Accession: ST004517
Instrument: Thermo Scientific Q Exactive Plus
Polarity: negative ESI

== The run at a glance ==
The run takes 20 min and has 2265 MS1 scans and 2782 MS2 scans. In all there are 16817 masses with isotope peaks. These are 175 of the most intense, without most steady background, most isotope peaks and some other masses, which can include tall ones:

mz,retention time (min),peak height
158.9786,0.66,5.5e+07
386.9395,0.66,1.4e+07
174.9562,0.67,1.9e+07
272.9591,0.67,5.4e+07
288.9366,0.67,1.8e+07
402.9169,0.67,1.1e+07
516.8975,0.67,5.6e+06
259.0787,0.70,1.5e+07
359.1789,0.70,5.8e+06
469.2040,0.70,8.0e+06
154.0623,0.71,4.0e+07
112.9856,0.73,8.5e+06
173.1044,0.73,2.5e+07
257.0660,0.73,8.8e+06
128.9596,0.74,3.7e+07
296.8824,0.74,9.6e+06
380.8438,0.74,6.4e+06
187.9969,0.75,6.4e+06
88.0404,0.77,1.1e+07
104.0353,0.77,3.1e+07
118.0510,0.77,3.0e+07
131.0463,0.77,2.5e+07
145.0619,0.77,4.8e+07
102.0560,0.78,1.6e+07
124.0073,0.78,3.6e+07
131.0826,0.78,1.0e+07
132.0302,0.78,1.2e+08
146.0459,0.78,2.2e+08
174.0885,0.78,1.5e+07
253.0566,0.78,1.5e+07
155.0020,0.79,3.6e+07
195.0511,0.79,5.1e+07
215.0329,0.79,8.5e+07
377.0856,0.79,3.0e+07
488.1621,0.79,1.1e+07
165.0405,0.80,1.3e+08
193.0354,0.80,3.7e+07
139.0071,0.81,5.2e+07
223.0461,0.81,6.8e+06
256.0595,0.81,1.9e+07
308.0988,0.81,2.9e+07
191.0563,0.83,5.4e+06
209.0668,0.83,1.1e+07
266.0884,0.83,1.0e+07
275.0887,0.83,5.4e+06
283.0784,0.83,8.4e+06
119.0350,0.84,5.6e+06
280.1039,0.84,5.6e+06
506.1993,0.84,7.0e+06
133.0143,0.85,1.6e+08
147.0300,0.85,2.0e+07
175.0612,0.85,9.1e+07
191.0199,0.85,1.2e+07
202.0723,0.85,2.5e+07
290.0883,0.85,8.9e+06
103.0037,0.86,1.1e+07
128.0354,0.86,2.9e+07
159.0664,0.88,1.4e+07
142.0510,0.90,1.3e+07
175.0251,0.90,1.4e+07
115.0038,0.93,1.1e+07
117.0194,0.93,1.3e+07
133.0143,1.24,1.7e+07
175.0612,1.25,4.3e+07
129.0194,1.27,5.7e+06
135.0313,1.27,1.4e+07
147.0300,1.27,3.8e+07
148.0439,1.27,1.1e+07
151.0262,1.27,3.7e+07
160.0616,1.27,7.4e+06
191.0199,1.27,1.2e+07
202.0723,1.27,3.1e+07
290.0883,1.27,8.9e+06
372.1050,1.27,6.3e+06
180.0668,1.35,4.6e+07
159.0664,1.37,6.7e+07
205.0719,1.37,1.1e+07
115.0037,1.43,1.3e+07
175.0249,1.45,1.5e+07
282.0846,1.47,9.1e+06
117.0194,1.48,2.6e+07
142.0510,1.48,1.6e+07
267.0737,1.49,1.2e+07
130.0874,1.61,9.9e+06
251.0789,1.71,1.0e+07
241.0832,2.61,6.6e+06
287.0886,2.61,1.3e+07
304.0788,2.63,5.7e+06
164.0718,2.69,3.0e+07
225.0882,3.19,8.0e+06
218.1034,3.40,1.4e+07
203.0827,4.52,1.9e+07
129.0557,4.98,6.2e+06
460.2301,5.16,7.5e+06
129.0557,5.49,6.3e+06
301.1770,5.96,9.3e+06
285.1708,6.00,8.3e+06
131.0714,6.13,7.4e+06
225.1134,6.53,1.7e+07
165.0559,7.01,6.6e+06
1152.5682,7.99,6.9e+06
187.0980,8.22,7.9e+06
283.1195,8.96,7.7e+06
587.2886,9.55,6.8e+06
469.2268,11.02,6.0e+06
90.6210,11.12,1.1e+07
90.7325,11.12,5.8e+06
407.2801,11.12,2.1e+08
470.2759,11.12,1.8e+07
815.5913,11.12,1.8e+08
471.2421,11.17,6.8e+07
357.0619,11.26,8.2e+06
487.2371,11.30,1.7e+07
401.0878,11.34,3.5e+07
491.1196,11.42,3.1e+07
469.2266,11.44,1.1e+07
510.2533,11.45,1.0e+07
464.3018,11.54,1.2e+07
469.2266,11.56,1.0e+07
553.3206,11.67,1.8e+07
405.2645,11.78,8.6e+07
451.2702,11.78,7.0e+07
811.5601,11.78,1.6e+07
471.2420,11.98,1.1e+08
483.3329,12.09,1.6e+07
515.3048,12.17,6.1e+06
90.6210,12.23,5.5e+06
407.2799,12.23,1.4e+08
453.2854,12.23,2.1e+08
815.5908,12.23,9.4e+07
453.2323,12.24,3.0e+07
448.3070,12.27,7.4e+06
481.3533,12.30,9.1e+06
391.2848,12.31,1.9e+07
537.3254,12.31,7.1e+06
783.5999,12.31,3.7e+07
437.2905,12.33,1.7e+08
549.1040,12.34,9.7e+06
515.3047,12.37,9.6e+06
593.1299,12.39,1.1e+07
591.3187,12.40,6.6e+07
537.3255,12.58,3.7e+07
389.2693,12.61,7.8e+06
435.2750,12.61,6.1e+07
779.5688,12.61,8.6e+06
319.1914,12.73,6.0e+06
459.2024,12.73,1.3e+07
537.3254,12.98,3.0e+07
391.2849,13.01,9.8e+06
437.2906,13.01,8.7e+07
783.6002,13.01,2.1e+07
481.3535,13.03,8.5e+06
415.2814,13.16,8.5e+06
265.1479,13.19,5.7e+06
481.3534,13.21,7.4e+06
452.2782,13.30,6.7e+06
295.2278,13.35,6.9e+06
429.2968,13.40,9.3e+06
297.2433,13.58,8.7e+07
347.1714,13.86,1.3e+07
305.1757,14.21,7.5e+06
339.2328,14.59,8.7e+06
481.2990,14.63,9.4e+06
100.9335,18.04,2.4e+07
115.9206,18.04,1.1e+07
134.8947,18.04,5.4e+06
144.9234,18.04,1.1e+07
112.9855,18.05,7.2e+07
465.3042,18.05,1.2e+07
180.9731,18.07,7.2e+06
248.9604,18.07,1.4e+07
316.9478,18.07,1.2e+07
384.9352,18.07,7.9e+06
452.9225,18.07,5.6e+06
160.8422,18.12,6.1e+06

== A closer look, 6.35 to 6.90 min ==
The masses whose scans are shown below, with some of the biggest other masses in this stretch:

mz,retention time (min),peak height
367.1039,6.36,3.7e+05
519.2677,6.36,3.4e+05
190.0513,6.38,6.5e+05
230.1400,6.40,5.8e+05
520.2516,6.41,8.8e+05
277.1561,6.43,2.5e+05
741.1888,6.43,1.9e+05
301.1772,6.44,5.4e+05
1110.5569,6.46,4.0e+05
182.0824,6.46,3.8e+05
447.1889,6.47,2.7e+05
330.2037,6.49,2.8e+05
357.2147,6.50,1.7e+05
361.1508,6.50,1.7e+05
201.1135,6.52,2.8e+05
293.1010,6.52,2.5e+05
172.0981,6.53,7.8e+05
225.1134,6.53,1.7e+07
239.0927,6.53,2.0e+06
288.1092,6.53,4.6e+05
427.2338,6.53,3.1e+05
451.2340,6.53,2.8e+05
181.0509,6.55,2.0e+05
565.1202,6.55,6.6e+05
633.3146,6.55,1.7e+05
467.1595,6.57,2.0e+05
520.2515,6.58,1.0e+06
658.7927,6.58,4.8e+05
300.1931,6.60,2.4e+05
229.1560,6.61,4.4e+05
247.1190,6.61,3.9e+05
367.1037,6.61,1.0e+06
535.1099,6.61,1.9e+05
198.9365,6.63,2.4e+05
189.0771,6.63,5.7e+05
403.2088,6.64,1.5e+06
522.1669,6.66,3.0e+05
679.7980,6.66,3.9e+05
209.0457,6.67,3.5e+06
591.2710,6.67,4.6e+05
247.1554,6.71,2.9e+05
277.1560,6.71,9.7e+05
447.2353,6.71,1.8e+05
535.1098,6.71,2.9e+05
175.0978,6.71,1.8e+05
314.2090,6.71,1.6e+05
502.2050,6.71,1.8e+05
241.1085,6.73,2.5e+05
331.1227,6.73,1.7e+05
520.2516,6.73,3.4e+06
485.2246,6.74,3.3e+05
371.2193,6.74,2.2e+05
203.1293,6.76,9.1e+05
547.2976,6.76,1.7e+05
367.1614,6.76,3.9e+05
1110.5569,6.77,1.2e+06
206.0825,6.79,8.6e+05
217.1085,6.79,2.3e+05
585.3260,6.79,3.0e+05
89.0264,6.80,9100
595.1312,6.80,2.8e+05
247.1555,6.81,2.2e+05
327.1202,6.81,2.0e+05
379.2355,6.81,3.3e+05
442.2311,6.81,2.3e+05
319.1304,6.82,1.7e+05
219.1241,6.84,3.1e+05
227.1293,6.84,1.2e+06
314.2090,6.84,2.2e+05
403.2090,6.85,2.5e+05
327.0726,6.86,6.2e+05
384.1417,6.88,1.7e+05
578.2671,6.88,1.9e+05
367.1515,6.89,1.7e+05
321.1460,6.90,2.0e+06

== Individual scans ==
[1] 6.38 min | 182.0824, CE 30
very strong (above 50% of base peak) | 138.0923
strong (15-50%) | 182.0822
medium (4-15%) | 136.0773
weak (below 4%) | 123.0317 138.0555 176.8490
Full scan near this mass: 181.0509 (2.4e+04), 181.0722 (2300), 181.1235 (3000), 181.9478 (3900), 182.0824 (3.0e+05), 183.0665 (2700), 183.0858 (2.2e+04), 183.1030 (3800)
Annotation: Ion formula C9H12NO3-; adduct and structure open. (p = 0.98).
Peak formulas, by exact mass: m/z 182.0822 C9H12NO3- precursor | m/z 138.0923 C8H12NO- | m/z 136.0773 C8H10NO-

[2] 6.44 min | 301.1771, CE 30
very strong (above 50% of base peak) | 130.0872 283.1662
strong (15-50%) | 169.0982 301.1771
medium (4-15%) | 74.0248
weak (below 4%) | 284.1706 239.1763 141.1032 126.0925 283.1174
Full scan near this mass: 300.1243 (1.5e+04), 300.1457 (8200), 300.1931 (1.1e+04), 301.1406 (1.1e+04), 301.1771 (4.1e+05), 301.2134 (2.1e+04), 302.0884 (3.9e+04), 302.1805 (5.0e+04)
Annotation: C14H25N2O5-; most likely C14H26N2O5 as [M-H]-. No structure assigned. (p = 0.99).
Peak formulas, by exact mass: m/z 301.1771 C14H25N2O5- precursor | m/z 283.1662 C14H23N2O4- | m/z 169.0982 C8H13N2O2- | m/z 130.0872 C6H12NO2- | m/z 74.0248 C2H4NO2-

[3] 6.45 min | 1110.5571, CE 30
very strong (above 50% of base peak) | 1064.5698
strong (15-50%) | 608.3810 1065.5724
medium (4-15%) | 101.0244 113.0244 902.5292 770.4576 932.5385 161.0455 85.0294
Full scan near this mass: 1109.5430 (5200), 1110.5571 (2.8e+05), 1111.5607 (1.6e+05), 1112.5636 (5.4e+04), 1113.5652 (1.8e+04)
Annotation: No confident match or formula.

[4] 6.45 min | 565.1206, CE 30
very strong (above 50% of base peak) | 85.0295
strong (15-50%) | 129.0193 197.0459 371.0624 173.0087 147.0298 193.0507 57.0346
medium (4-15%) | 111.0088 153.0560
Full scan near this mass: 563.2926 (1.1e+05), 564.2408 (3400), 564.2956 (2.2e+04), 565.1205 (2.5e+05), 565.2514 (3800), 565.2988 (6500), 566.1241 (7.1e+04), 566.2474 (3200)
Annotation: C25H25O15-; most likely C25H26O15 as [M-H]-. No structure assigned. (p = 0.98). Likely class: Organooxygen compounds.
Ranked candidates for C25H26O15 [M-H]-: COc1cc(C=CC(=O)OC(C(=O)O)C(O)C(O)C(OC(=O)c2cc(OC)c(O)c(OC)c2)C(=O)O)ccc1O (in silico) (0.09) | COc1cc(C=CC(=O)OC(C(O)C(=O)O)C(O)C(OC(=O)c2cc(OC)c(O)c(OC)c2)C(=O)O)ccc1O (in silico) (0.04) | COc1cc(C=CC(=O)OC(C(OC(=O)c2cc(OC)c(O)c(OC)c2)C(=O)O)C(O)C(O)C(=O)O)ccc1O (in silico) (0.03) | other (0.84)
Peak formulas, by exact mass: m/z 371.0624 C15H15O11- | m/z 197.0459 C9H9O5- | m/z 193.0507 C10H9O4- | m/z 173.0087 C6H5O6- | m/z 153.0560 C8H9O3- | m/z 147.0298 C5H7O5- | m/z 129.0193 C5H5O4- | m/z 111.0088 C5H3O3- | m/z 85.0295 C4H5O2- | m/z 57.0346 C3H5O-

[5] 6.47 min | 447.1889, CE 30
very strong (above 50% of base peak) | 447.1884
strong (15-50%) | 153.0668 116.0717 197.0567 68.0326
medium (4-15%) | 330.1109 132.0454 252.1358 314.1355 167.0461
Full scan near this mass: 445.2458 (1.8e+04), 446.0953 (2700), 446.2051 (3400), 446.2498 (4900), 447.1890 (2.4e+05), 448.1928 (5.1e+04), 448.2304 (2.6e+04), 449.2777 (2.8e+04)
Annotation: Best ion formula, uncertain: C21H27N4O7-. (p = 0.83).
Peak formulas, by exact mass: m/z 447.1884 C21H27N4O7- precursor | m/z 314.1355 C13H20N3O6- | m/z 252.1358 C12H18N3O3- | m/z 197.0567 C8H9N2O4- | m/z 167.0461 C7H7N2O3- | m/z 153.0668 C7H9N2O2- | m/z 132.0454 C8H6NO- | m/z 116.0717 C5H10NO2-

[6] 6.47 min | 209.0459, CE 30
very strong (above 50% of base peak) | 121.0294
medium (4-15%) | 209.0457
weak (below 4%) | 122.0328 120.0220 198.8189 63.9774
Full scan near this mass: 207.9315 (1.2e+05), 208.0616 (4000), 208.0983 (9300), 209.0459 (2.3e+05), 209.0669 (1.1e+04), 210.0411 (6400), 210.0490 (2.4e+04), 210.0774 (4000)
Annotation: Tentatively 4-[(2-hydroxyethoxy)carbonyl]benzoic acid, O=C(O)c1ccc(C(=O)OCCO)cc1 or a related isomer (C10H10O5, [M-H]-). (p = 0.51).
Ranked candidates for C10H10O5 [M-H]-: 4-[(2-hydroxyethoxy)carbonyl]benzoic acid, O=C(O)c1ccc(C(=O)OCCO)cc1 (0.46) | other (0.54)
Peak formulas, by exact mass: m/z 209.0457 C10H9O5- precursor | m/z 121.0294 C7H5O2-

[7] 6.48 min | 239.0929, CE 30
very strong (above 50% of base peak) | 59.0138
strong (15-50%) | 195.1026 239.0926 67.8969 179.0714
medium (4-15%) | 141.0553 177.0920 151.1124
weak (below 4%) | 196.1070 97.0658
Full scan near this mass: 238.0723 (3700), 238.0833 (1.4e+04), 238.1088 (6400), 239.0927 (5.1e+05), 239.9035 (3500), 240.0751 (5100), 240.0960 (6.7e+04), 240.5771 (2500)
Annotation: Ion formula C12H15O5-; adduct and structure open. (p = 1.00).
Peak formulas, by exact mass: m/z 239.0926 C12H15O5- precursor | m/z 195.1026 C11H15O3- | m/z 179.0714 C10H11O3- | m/z 177.0920 C11H13O2- | m/z 151.1124 C10H15O- | m/z 141.0553 C7H9O3- | m/z 59.0138 C2H3O2-

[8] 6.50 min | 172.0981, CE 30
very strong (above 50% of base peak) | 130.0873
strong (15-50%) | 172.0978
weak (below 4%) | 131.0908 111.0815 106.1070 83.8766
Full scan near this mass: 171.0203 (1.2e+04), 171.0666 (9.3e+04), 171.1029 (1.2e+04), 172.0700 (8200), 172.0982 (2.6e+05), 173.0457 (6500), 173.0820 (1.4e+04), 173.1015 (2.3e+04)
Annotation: Tentatively N-acetyl-l-leucine, CC(=O)NC(CC(C)C)C(=O)O or a related isomer (C8H15NO3, [M-H]-). (p = 0.52).
Peak formulas, by exact mass: m/z 172.0978 C8H14NO3- precursor | m/z 130.0873 C6H12NO2-

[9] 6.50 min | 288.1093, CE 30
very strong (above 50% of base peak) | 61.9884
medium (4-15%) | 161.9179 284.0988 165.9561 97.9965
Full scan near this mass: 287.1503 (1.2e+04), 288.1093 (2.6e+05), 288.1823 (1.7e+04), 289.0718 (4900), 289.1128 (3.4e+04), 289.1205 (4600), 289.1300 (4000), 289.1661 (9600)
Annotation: Ion formula C12H18NO7-; adduct and structure open. (p = 0.90)

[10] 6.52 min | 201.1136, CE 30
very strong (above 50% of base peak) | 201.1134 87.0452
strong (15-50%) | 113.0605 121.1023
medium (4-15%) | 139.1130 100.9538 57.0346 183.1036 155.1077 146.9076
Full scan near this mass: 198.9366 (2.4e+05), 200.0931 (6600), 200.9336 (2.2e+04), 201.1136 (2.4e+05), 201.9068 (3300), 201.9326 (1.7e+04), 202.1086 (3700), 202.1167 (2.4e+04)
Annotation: Ion formula C10H17O4-; adduct and structure open. (p = 1.00).
Peak formulas, by exact mass: m/z 201.1134 C10H17O4- precursor | m/z 183.1036 C10H15O3- | m/z 155.1077 C9H15O2- | m/z 139.1130 C9H15O- | m/z 121.1023 C9H13- | m/z 113.0605 C6H9O2- | m/z 87.0452 C4H7O2- | m/z 57.0346 C3H5O-

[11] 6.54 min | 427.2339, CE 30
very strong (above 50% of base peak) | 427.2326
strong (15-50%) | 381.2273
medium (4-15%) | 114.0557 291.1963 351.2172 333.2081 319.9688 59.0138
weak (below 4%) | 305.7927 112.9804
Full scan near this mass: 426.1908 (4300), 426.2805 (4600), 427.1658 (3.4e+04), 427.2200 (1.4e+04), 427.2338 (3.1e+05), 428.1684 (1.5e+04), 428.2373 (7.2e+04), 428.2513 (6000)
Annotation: Ion formula C22H35O8-; adduct and structure open. (p = 1.00).
Peak formulas, by exact mass: m/z 427.2326 C22H35O8- precursor | m/z 381.2273 C21H33O6- | m/z 351.2172 C20H31O5- | m/z 333.2081 C20H29O4- | m/z 291.1963 C18H27O3- | m/z 59.0138 C2H3O2-

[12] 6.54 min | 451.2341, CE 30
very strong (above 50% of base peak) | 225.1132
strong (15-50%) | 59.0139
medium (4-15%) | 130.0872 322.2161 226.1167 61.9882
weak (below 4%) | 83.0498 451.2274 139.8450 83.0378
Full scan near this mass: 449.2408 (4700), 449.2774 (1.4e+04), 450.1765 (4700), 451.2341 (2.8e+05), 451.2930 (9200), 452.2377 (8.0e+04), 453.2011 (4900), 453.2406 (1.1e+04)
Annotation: Best ion formula, uncertain: C24H35O8-. (p = 0.85).
Peak formulas, by exact mass: m/z 225.1132 C12H17O4- | m/z 59.0139 C2H3O2-

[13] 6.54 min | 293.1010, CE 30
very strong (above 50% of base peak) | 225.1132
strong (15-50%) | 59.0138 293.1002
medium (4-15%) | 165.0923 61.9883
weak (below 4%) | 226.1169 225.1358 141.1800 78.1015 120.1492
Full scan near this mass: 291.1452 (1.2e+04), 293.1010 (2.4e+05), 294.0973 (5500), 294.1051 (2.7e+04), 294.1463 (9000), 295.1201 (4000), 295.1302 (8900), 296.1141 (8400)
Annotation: C13H18NaO6-; most likely C12H18O4 as [M-H+HCOONa]-. No structure assigned. Another ion of the same compound would help confirm this. (p = 0.87).
Peak formulas, by exact mass: m/z 293.1002 C13H18NaO6- precursor | m/z 225.1132 C12H17O4- | m/z 165.0923 C10H13O2- | m/z 59.0138 C2H3O2-

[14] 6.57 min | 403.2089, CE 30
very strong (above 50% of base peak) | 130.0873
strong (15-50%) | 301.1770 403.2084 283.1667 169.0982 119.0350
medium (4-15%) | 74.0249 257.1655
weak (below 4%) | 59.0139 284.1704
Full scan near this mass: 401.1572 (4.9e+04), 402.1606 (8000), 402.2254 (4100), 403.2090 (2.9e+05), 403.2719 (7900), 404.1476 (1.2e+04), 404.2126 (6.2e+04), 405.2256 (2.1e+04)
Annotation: Ion formula C18H31N2O8-; adduct and structure open. (p = 0.96).
Peak formulas, by exact mass: m/z 403.2084 C18H31N2O8- precursor | m/z 301.1770 C14H25N2O5- | m/z 283.1667 C14H23N2O4- | m/z 257.1655 C16H21N2O- | m/z 169.0982 C8H13N2O2- | m/z 130.0873 C6H12NO2- | m/z 119.0350 C4H7O4- | m/z 74.0249 C2H4NO2-

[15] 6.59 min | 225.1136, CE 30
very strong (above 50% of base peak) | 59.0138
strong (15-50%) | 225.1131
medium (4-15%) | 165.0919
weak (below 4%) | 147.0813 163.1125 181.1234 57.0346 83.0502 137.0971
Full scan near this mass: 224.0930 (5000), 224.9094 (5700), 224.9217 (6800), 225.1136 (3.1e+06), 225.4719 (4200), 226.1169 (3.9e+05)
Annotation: Comes out with scan 13, and together they fit one molecule, C12H18O4, as [M-H+HCOONa]- there and [M-H]- here. So this ion is probably C12H17O4-.
Peak formulas, by exact mass: m/z 225.1131 C12H17O4- precursor | m/z 165.0919 C10H13O2- | m/z 59.0138 C2H3O2-

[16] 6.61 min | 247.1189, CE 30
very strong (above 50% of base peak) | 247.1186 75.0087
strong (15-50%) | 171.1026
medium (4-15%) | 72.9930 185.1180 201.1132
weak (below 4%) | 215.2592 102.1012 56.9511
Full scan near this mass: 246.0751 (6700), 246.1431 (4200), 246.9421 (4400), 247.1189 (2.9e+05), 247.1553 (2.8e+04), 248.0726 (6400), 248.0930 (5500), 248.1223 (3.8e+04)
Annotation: Ion formula C11H19O6-; adduct and structure open. (p = 1.00).
Peak formulas, by exact mass: m/z 247.1186 C11H19O6- precursor | m/z 201.1132 C10H17O4- | m/z 185.1180 C10H17O3- | m/z 171.1026 C9H15O3- | m/z 75.0087 C2H3O3- | m/z 72.9930 C2HO3-

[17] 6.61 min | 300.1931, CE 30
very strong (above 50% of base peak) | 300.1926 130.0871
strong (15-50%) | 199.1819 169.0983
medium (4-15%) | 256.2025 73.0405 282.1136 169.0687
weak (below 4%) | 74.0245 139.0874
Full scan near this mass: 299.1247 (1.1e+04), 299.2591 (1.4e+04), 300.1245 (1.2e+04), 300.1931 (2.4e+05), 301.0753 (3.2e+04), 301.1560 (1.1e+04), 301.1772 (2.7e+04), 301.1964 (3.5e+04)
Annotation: Ion formula C14H26N3O4-; adduct and structure open. (p = 1.00).
Peak formulas, by exact mass: m/z 300.1926 C14H26N3O4- precursor | m/z 256.2025 C13H26N3O2- | m/z 199.1819 C11H23N2O- | m/z 169.0983 C8H13N2O2- | m/z 139.0874 C7H11N2O- | m/z 130.0871 C6H12NO2- | m/z 74.0245 C2H4NO2- | m/z 73.0405 C2H5N2O-

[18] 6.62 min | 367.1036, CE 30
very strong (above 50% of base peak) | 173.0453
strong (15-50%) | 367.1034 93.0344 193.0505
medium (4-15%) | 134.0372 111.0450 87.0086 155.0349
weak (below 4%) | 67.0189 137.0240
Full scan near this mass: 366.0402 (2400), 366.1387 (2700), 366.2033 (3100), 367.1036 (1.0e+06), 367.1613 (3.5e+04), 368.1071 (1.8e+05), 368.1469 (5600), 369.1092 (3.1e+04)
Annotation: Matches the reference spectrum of 4-Feruloylquinic acid. Formula C17H20O9, ion [M-H]-, structure COc1cc(C=CC(=O)OC2C(O)CC(O)(C(=O)O)CC2O)ccc1O. Alternative with the same formula: Methyl chlorogenate (COC(=O)C1(O)CC(O)C(O)C(OC(=O)C=Cc2ccc(O)c(O)c2)C1).
Peak formulas, by exact mass: m/z 367.1034 C17H19O9- precursor | m/z 193.0505 C10H9O4- | m/z 173.0453 C7H9O5- | m/z 155.0349 C7H7O4- | m/z 137.0240 C7H5O3- | m/z 134.0372 C8H6O2-• | m/z 111.0450 C6H7O2- | m/z 93.0344 C6H5O- | m/z 67.0189 C4H3O-

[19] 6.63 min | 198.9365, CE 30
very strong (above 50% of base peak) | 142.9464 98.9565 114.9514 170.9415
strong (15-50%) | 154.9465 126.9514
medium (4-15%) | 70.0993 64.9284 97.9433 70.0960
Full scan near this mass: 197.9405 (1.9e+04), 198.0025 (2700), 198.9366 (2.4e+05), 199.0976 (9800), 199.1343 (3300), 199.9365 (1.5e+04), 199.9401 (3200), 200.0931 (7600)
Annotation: Likely inorganic or metal-containing ion. (p = 0.80)

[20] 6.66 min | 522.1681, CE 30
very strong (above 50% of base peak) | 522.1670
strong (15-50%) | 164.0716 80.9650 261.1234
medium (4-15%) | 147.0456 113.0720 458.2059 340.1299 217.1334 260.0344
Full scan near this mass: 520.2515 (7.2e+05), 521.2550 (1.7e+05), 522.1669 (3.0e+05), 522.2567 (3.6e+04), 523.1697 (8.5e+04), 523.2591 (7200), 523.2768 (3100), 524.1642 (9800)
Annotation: No annotation.

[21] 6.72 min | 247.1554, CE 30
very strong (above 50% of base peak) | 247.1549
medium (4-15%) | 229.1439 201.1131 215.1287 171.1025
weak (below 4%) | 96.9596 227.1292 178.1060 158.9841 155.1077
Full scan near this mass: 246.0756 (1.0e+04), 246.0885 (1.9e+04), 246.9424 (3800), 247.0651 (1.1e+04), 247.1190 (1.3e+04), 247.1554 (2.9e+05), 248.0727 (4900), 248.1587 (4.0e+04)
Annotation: C12H23O5-; most likely C12H24O5 as [M-H]-. No structure assigned. (p = 0.98).
Ranked candidates for C12H24O5 [M-H]-: O=C(O)CCCCCCCC(O)C(O)CCO (in silico) (0.12) | CC(O)C(O)C(O)CCCCCCCC(=O)O (in silico) (0.06) | other (0.82)
Peak formulas, by exact mass: m/z 247.1549 C12H23O5- precursor | m/z 229.1439 C12H21O4- | m/z 215.1287 C11H19O4- | m/z 201.1131 C10H17O4- | m/z 171.1025 C9H15O3- | m/z 155.1077 C9H15O2-

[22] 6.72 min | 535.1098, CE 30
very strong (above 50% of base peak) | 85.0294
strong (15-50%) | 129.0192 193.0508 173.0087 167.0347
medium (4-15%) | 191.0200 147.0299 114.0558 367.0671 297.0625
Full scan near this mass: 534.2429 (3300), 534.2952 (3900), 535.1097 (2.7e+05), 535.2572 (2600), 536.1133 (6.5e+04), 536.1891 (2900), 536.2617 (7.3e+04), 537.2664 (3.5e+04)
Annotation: C24H23O14-; most likely C24H24O14 as [M-H]-. No structure assigned. (p = 0.97).
Ranked candidates for C24H24O14 [M-H]-: COc1cc(C=CC(=O)OC(C(=O)O)C(O)C(O)C(OC(=O)c2ccc(O)c(OC)c2)C(=O)O)ccc1O (in silico) (0.06) | COc1cc(C=CC(=O)OC(C(O)C(=O)O)C(O)C(OC(=O)c2ccc(O)c(OC)c2)C(=O)O)ccc1O (in silico) (0.03) | COc1cc(C=CC(=O)OC(C(=O)O)C(O)C(OC(=O)c2ccc(O)c(OC)c2)C(O)C(=O)O)ccc1O (in silico) (0.03) | other (0.88)
Peak formulas, by exact mass: m/z 367.0671 C16H15O10- | m/z 297.0625 C13H13O8- | m/z 193.0508 C10H9O4- | m/z 191.0200 C6H7O7- | m/z 173.0087 C6H5O6- | m/z 167.0347 C8H7O4- | m/z 147.0299 C5H7O5- | m/z 129.0192 C5H5O4- | m/z 85.0294 C4H5O2-

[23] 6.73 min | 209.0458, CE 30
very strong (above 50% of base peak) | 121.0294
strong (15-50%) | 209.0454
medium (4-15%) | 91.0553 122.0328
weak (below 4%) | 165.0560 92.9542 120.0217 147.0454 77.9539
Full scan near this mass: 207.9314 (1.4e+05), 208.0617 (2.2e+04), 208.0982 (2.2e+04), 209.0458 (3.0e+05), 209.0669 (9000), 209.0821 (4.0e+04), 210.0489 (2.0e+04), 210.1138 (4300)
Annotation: Ion formula C10H9O5-; adduct and structure open. (p = 1.00).
Peak formulas, by exact mass: m/z 209.0454 C10H9O5- precursor | m/z 121.0294 C7H5O2- | m/z 91.0553 C7H7-

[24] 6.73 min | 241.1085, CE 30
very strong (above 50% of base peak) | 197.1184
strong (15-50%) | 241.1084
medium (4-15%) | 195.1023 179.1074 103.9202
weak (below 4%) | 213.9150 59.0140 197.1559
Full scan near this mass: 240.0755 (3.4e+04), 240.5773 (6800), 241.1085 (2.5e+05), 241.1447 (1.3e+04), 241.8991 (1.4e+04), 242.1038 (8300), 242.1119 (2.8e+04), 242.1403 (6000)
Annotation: Ion formula C12H17O5-; adduct and structure open. (p = 1.00).
Peak formulas, by exact mass: m/z 241.1084 C12H17O5- precursor | m/z 197.1184 C11H17O3- | m/z 195.1023 C11H15O3- | m/z 179.1074 C11H15O2-

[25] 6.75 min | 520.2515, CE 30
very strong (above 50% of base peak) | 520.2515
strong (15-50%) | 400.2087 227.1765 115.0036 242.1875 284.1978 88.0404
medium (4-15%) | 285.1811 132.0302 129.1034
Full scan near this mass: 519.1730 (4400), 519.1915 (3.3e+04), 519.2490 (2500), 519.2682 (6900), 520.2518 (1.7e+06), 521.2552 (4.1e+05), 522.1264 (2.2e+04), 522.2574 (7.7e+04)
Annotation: Ranked ion formulas (unconfirmed): C22H38N3O11- 0.88. The first would be C22H39N3O11 as [M-H]-. If C22H38N3O11-: fragments: 400.2087 C18H30N3O7-, 285.1811 C14H25N2O4-, 284.1978 C14H26N3O3-, 242.1875 C12H24N3O2-, 227.1765 C12H23N2O2-, 132.0302 C4H6NO4-, 129.1034 C6H13N2O-, 115.0036 C4H3O4-, 88.0404 C3H6NO2-.

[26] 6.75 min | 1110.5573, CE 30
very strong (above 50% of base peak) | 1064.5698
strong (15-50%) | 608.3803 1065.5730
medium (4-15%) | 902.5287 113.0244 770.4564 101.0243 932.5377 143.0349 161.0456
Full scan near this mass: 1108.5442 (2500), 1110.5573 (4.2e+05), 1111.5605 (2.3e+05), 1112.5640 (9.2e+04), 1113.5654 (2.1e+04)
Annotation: Not annotated.

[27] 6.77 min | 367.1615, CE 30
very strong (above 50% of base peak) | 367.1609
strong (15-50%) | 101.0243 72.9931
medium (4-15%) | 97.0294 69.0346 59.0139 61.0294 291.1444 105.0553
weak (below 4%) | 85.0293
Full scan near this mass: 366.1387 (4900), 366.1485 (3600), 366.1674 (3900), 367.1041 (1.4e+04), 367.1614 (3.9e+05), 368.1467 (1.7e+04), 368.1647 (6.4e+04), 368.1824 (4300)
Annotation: Ion formula C15H27O10-; adduct and structure open. (p = 0.99).
Peak formulas, by exact mass: m/z 367.1609 C15H27O10- precursor | m/z 291.1444 C13H23O7- | m/z 105.0553 C4H9O3- | m/z 101.0243 C4H5O3- | m/z 97.0294 C5H5O2- | m/z 85.0293 C4H5O2- | m/z 72.9931 C2HO3- | m/z 69.0346 C4H5O- | m/z 61.0294 C2H5O2- | m/z 59.0139 C2H3O2-

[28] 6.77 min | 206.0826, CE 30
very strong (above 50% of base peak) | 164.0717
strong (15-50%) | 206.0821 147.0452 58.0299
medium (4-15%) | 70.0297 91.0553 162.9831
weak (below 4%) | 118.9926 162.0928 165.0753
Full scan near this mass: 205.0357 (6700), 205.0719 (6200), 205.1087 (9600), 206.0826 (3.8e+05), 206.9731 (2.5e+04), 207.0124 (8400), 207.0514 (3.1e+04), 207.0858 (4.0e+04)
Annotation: [M-H]-, C11H13NO3, CC(=O)NC(Cc1ccccc1)C(=O)O, N-acetylphenylalanine [level 2].
Peak formulas, by exact mass: m/z 206.0821 C11H12NO3- precursor | m/z 164.0717 C9H10NO2- | m/z 162.0928 C10H12NO- | m/z 147.0452 C9H7O2- | m/z 91.0553 C7H7- | m/z 70.0297 C3H4NO- | m/z 58.0299 C2H4NO-

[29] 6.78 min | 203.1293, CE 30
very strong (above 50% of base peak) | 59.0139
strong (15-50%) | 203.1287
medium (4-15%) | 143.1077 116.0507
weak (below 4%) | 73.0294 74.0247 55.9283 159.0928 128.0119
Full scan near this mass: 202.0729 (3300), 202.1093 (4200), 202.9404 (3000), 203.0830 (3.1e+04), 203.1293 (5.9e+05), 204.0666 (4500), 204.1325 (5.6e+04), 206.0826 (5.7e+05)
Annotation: C10H19O4-; most likely C10H20O4 as [M-H]-. No structure assigned. (p = 0.83).
Peak formulas, by exact mass: m/z 203.1287 C10H19O4- precursor | m/z 143.1077 C8H15O2- | m/z 59.0139 C2H3O2-

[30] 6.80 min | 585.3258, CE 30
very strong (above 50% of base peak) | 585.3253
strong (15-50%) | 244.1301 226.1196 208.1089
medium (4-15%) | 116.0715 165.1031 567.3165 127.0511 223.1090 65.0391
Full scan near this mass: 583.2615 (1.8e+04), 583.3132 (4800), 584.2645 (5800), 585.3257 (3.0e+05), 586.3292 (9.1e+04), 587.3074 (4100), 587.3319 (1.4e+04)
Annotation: C26H45N6O9-; most likely C26H46N6O9 as [M-H]-. No structure assigned. (p = 0.99).
Peak formulas, by exact mass: m/z 585.3253 C26H45N6O9- precursor | m/z 567.3165 C26H43N6O8- | m/z 244.1301 C10H18N3O4- | m/z 226.1196 C10H16N3O3- | m/z 223.1090 C11H15N2O3- | m/z 208.1089 C10H14N3O2- | m/z 165.1031 C9H13N2O- | m/z 127.0511 C5H7N2O2- | m/z 116.0715 C5H10NO2- | m/z 65.0391 C5H5-

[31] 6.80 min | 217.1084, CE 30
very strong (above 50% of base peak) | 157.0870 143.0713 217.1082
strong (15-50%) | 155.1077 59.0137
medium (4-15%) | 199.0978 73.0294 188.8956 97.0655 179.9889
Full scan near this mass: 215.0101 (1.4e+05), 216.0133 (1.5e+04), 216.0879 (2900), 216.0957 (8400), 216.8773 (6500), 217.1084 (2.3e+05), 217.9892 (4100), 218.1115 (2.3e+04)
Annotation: Ion formula C10H17O5-; adduct and structure open. (p = 1.00).
Peak formulas, by exact mass: m/z 217.1082 C10H17O5- precursor | m/z 199.0978 C10H15O4- | m/z 157.0870 C8H13O3- | m/z 155.1077 C9H15O2- | m/z 143.0713 C7H11O3- | m/z 97.0655 C6H9O- | m/z 73.0294 C3H5O2- | m/z 59.0137 C2H3O2-

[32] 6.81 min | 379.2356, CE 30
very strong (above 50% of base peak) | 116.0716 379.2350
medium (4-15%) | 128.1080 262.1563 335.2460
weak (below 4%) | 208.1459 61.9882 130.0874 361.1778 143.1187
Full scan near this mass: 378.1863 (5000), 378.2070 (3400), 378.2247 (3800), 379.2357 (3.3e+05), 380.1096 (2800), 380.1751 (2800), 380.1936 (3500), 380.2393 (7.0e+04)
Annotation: Best ion formula, uncertain: C19H31N4O4-. (p = 0.61).
Peak formulas, by exact mass: m/z 379.2350 C19H31N4O4- precursor | m/z 335.2460 C18H31N4O2- | m/z 262.1563 C14H20N3O2- | m/z 128.1080 C7H14NO- | m/z 116.0716 C5H10NO2-

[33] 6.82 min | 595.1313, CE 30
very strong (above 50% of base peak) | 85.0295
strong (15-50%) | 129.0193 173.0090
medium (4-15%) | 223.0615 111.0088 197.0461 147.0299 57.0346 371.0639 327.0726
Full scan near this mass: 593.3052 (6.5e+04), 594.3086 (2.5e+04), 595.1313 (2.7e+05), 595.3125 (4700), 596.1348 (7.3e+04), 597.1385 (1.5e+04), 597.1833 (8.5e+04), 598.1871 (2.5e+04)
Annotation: C26H27O16-; most likely C26H28O16 as [M-H]-. No structure assigned. (p = 1.00).
Ranked candidates for C26H28O16 [M-H]-: COc1cc(C=CC(=O)OC(C(=O)O)C(O)C(O)C(OC(=O)c2cc(OC)c(O)c(OC)c2)C(=O)O)cc(OC)c1O (in silico) (0.12) | other (0.88)
Peak formulas, by exact mass: m/z 327.0726 C14H15O9- | m/z 223.0615 C11H11O5- | m/z 197.0461 C9H9O5- | m/z 173.0090 C6H5O6- | m/z 147.0299 C5H7O5- | m/z 129.0193 C5H5O4- | m/z 111.0088 C5H3O3- | m/z 85.0295 C4H5O2- | m/z 57.0346 C3H5O-

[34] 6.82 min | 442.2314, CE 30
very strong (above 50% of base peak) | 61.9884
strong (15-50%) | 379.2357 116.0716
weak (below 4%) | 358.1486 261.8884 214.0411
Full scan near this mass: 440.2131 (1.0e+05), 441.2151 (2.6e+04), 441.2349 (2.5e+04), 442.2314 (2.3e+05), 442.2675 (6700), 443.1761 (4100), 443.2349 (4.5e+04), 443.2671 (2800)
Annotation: No confident match or formula.

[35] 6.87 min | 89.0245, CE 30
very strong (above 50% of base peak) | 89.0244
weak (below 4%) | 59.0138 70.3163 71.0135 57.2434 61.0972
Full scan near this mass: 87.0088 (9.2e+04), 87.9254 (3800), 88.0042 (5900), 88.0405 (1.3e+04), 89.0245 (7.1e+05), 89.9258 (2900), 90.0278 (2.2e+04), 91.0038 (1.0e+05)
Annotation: Tentatively Glyceraldehyde, O=CC(O)CO or a related isomer (C3H6O3, [M-H]-).

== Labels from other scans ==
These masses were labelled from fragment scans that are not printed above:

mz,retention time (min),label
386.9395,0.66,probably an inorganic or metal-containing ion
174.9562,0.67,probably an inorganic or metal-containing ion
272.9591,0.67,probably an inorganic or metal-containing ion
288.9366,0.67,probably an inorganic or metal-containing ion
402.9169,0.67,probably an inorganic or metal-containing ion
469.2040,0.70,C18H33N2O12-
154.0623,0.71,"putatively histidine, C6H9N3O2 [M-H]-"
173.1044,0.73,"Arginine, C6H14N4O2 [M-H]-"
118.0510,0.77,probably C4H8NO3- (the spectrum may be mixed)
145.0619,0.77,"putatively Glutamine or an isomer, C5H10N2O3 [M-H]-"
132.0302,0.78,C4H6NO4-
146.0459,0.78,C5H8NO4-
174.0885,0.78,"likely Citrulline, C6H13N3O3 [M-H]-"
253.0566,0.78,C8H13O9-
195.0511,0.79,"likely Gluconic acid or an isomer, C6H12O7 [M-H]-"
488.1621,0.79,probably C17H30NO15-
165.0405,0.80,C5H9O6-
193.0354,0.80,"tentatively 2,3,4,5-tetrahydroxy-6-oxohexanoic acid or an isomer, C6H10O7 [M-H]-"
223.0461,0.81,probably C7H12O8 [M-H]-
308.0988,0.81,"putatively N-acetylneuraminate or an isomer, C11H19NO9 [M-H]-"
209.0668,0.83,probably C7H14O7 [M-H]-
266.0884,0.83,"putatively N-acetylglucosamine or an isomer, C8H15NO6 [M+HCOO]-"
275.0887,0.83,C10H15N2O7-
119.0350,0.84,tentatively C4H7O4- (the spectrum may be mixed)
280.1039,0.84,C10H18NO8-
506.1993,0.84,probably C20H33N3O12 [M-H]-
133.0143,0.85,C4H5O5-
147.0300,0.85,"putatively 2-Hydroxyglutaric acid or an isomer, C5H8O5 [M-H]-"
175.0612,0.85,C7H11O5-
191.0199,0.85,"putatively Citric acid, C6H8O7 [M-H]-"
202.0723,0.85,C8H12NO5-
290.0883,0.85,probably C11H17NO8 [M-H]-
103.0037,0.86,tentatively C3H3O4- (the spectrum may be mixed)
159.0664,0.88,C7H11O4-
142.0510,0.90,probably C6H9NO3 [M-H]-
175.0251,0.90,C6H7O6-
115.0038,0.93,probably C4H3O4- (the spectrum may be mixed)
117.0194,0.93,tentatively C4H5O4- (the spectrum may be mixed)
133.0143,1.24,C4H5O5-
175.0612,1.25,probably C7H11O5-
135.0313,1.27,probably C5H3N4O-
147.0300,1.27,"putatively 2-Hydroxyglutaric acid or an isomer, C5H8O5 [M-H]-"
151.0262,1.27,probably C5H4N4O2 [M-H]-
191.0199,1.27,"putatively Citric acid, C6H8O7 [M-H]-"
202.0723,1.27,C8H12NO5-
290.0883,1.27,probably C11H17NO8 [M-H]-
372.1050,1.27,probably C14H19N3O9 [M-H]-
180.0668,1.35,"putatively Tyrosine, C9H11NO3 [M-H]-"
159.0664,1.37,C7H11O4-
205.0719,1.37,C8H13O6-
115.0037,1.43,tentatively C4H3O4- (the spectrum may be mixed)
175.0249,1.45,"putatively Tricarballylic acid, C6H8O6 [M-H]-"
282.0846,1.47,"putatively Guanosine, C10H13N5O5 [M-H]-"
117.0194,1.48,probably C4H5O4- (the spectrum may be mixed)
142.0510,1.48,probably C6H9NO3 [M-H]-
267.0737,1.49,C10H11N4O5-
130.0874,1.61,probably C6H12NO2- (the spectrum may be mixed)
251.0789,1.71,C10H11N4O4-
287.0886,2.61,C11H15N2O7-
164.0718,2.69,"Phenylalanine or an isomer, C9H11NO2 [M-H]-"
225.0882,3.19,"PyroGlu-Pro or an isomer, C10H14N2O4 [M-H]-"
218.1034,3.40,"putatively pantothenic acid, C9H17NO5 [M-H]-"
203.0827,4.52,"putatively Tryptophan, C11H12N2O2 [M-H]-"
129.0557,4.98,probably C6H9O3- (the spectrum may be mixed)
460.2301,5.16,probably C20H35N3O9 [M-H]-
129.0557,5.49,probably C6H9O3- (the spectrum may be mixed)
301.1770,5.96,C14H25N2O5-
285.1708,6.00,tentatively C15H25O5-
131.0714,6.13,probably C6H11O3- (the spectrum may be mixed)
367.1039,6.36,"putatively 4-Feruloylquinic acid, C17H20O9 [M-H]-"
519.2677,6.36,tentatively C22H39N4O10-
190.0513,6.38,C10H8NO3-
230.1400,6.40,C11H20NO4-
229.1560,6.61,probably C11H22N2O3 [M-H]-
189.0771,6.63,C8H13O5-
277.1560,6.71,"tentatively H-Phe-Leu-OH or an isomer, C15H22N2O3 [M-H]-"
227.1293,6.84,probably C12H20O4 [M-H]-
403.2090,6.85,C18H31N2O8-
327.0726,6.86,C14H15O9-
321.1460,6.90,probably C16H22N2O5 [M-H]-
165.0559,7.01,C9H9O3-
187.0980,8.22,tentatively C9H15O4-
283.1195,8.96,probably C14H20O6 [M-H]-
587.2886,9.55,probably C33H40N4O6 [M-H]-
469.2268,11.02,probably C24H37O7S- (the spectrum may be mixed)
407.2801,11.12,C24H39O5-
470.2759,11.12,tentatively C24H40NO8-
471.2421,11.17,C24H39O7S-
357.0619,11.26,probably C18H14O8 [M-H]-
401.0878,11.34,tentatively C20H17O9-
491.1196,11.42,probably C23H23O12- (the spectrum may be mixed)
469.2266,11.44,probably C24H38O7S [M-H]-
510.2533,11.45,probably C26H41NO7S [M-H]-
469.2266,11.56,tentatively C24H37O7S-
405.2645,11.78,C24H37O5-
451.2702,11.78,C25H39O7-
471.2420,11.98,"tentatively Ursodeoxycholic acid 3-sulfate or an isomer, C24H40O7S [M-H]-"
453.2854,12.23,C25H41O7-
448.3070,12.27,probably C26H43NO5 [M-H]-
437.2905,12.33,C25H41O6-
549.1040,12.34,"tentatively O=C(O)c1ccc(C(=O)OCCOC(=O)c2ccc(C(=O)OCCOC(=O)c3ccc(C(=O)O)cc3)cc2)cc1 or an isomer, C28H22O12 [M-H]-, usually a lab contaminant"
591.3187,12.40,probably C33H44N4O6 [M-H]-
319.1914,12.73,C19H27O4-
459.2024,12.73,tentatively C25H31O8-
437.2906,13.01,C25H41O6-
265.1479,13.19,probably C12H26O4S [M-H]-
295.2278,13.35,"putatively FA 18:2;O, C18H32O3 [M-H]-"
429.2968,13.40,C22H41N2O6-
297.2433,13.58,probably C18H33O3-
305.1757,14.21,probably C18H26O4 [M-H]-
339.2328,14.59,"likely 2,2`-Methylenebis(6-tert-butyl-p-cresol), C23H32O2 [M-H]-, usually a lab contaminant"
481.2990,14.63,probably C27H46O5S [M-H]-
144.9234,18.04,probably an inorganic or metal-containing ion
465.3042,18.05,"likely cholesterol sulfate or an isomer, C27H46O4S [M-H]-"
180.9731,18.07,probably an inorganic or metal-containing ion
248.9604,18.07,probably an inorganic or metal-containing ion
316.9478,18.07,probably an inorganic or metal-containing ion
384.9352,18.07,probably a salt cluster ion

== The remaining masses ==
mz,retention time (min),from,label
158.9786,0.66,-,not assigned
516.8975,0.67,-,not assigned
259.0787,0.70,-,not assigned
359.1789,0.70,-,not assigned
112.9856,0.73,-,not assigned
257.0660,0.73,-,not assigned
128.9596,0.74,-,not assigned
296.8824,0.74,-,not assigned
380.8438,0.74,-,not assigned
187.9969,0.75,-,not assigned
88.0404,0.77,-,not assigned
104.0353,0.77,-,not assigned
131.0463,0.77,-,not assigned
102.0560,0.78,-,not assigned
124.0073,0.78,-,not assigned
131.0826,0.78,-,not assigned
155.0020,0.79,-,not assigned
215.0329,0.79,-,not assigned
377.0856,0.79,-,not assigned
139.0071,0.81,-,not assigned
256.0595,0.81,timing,probably [M+Cl]- of the molecule that gives 266.0884 (putatively N-acetylglucosamine or an isomer)
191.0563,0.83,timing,probably [M-H-H2O]- of the molecule that gives 209.0668 (C7H14O7)
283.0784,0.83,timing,probably [M+NO3]- of the molecule that gives 266.0884 (putatively N-acetylglucosamine or an isomer)
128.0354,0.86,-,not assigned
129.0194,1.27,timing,probably [M-H-H2O]- of the molecule that gives 147.0300 (putatively 2-Hydroxyglutaric acid or an isomer)
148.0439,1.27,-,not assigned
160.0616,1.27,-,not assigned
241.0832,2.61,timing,probably [M-H]- of the molecule that gives 287.0886 (C10H14N2O5)
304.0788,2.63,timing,probably [M+NO3]- of the molecule that gives 287.0886 (C10H14N2O5)
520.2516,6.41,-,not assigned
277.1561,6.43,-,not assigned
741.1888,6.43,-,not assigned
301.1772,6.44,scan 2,probably C14H26N2O5 [M-H]-
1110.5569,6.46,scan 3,not assigned
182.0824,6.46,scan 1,C9H12NO3-
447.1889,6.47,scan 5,tentatively C21H27N4O7-
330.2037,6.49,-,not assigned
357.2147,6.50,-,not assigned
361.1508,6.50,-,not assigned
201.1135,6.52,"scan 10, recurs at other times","C10H17O4- (perhaps background, or a peak's tail)"
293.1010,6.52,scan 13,probably C12H18O4 [M-H+HCOONa]-
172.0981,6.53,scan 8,"tentatively N-acetyl-l-leucine or an isomer, C8H15NO3 [M-H]-"
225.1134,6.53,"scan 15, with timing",probably [M-H]- of the molecule that gives 293.1010 (C12H18O4)
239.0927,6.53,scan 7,C12H15O5-
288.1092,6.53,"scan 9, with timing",probably [M+NO3]- of the molecule that gives 293.1010 (C12H18O4)
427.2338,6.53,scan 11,C22H35O8-
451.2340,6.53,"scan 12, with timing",probably [2M-H]- of the molecule that gives 293.1010 (C12H18O4)
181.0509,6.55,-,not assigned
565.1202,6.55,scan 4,probably C25H26O15 [M-H]-
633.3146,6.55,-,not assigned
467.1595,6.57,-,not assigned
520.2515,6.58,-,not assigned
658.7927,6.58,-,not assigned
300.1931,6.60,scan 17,C14H26N3O4-
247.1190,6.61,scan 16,C11H19O6-
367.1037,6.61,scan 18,"putatively 4-Feruloylquinic acid or an isomer, C17H20O9 [M-H]-"
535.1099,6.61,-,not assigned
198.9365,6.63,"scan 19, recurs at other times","probably an inorganic or metal-containing ion (perhaps background, or a peak's tail)"
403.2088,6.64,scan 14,C18H31N2O8-
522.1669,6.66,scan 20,not assigned
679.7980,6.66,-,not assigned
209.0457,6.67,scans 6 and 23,"tentatively 4-[(2-hydroxyethoxy)carbonyl]benzoic acid or an isomer, C10H10O5 [M-H]-, usually a lab contaminant"
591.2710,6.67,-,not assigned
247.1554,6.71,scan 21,probably C12H24O5 [M-H]-
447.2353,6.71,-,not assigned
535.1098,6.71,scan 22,probably C24H24O14 [M-H]-
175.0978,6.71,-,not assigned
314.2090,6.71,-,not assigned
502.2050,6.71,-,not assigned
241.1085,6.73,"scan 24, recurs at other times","C12H17O5- (perhaps background, or a peak's tail)"
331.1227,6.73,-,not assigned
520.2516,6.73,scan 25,not assigned
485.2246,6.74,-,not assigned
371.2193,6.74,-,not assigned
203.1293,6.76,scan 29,probably C10H20O4 [M-H]-
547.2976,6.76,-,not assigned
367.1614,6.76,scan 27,C15H27O10-
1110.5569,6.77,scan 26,not assigned
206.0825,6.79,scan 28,"putatively N-acetylphenylalanine, C11H13NO3 [M-H]-"
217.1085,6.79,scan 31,C10H17O5-
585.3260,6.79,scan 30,probably C26H46N6O9 [M-H]-
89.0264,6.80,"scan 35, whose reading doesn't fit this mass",not assigned
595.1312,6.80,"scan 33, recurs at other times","probably C26H28O16 [M-H]- (perhaps background, or a peak's tail)"
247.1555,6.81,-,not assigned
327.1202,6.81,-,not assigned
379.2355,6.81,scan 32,tentatively C19H31N4O4-
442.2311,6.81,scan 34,not assigned
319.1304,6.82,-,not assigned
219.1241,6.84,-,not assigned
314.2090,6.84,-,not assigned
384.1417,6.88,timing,probably [M+NO3]- of the molecule that gives 321.1460 (C16H22N2O5)
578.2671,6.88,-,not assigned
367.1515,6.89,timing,probably [M+HCOO]- of the molecule that gives 321.1460 (C16H22N2O5)
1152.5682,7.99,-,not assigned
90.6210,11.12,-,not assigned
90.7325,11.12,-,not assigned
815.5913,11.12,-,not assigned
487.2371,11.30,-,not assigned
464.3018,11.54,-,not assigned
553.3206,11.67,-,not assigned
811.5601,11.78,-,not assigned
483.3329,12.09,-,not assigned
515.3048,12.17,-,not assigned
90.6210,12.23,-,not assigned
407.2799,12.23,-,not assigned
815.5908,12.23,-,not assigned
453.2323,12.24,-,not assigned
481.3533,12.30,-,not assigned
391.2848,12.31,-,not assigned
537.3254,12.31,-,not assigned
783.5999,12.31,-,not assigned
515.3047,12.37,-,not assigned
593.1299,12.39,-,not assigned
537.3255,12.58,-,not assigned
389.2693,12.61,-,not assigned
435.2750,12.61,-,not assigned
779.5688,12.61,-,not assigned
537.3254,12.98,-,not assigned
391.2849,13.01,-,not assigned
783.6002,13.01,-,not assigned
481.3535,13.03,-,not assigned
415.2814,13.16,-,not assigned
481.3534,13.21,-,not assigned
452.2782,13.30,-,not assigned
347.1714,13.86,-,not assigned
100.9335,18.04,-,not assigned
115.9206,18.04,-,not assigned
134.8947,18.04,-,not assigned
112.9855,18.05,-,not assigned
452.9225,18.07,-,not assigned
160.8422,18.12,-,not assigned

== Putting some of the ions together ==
- At 0.83 min, 3 masses probably come from one molecule, putatively N-acetylglucosamine or an isomer (C8H15NO6): 266.0884 [M+HCOO]-, 256.0595 [M+Cl]- and 283.0784 [M+NO3]-.
- At 0.83 min, 2 masses probably come from one molecule, C7H14O7: 209.0668 [M-H]- and 191.0563 [M-H-H2O]-.
- At 1.27 min, 2 masses probably come from one molecule, putatively 2-Hydroxyglutaric acid or an isomer (C5H8O5): 147.0300 [M-H]- and 129.0194 [M-H-H2O]-.
- At 2.61 min, 3 masses probably come from one molecule, C10H14N2O5: 287.0886 [M+HCOO]-, 241.0832 [M-H]- and 304.0788 [M+NO3]-.
- At 6.52 min, 4 masses probably come from one molecule, C12H18O4: 293.1010 [M-H+HCOONa]-, 225.1134 [M-H]-, 288.1092 [M+NO3]- and 451.2340 [2M-H]-.
- At 6.90 min, 3 masses probably come from one molecule, C16H22N2O5: 321.1460 [M-H]-, 367.1515 [M+HCOO]- and 384.1417 [M+NO3]-.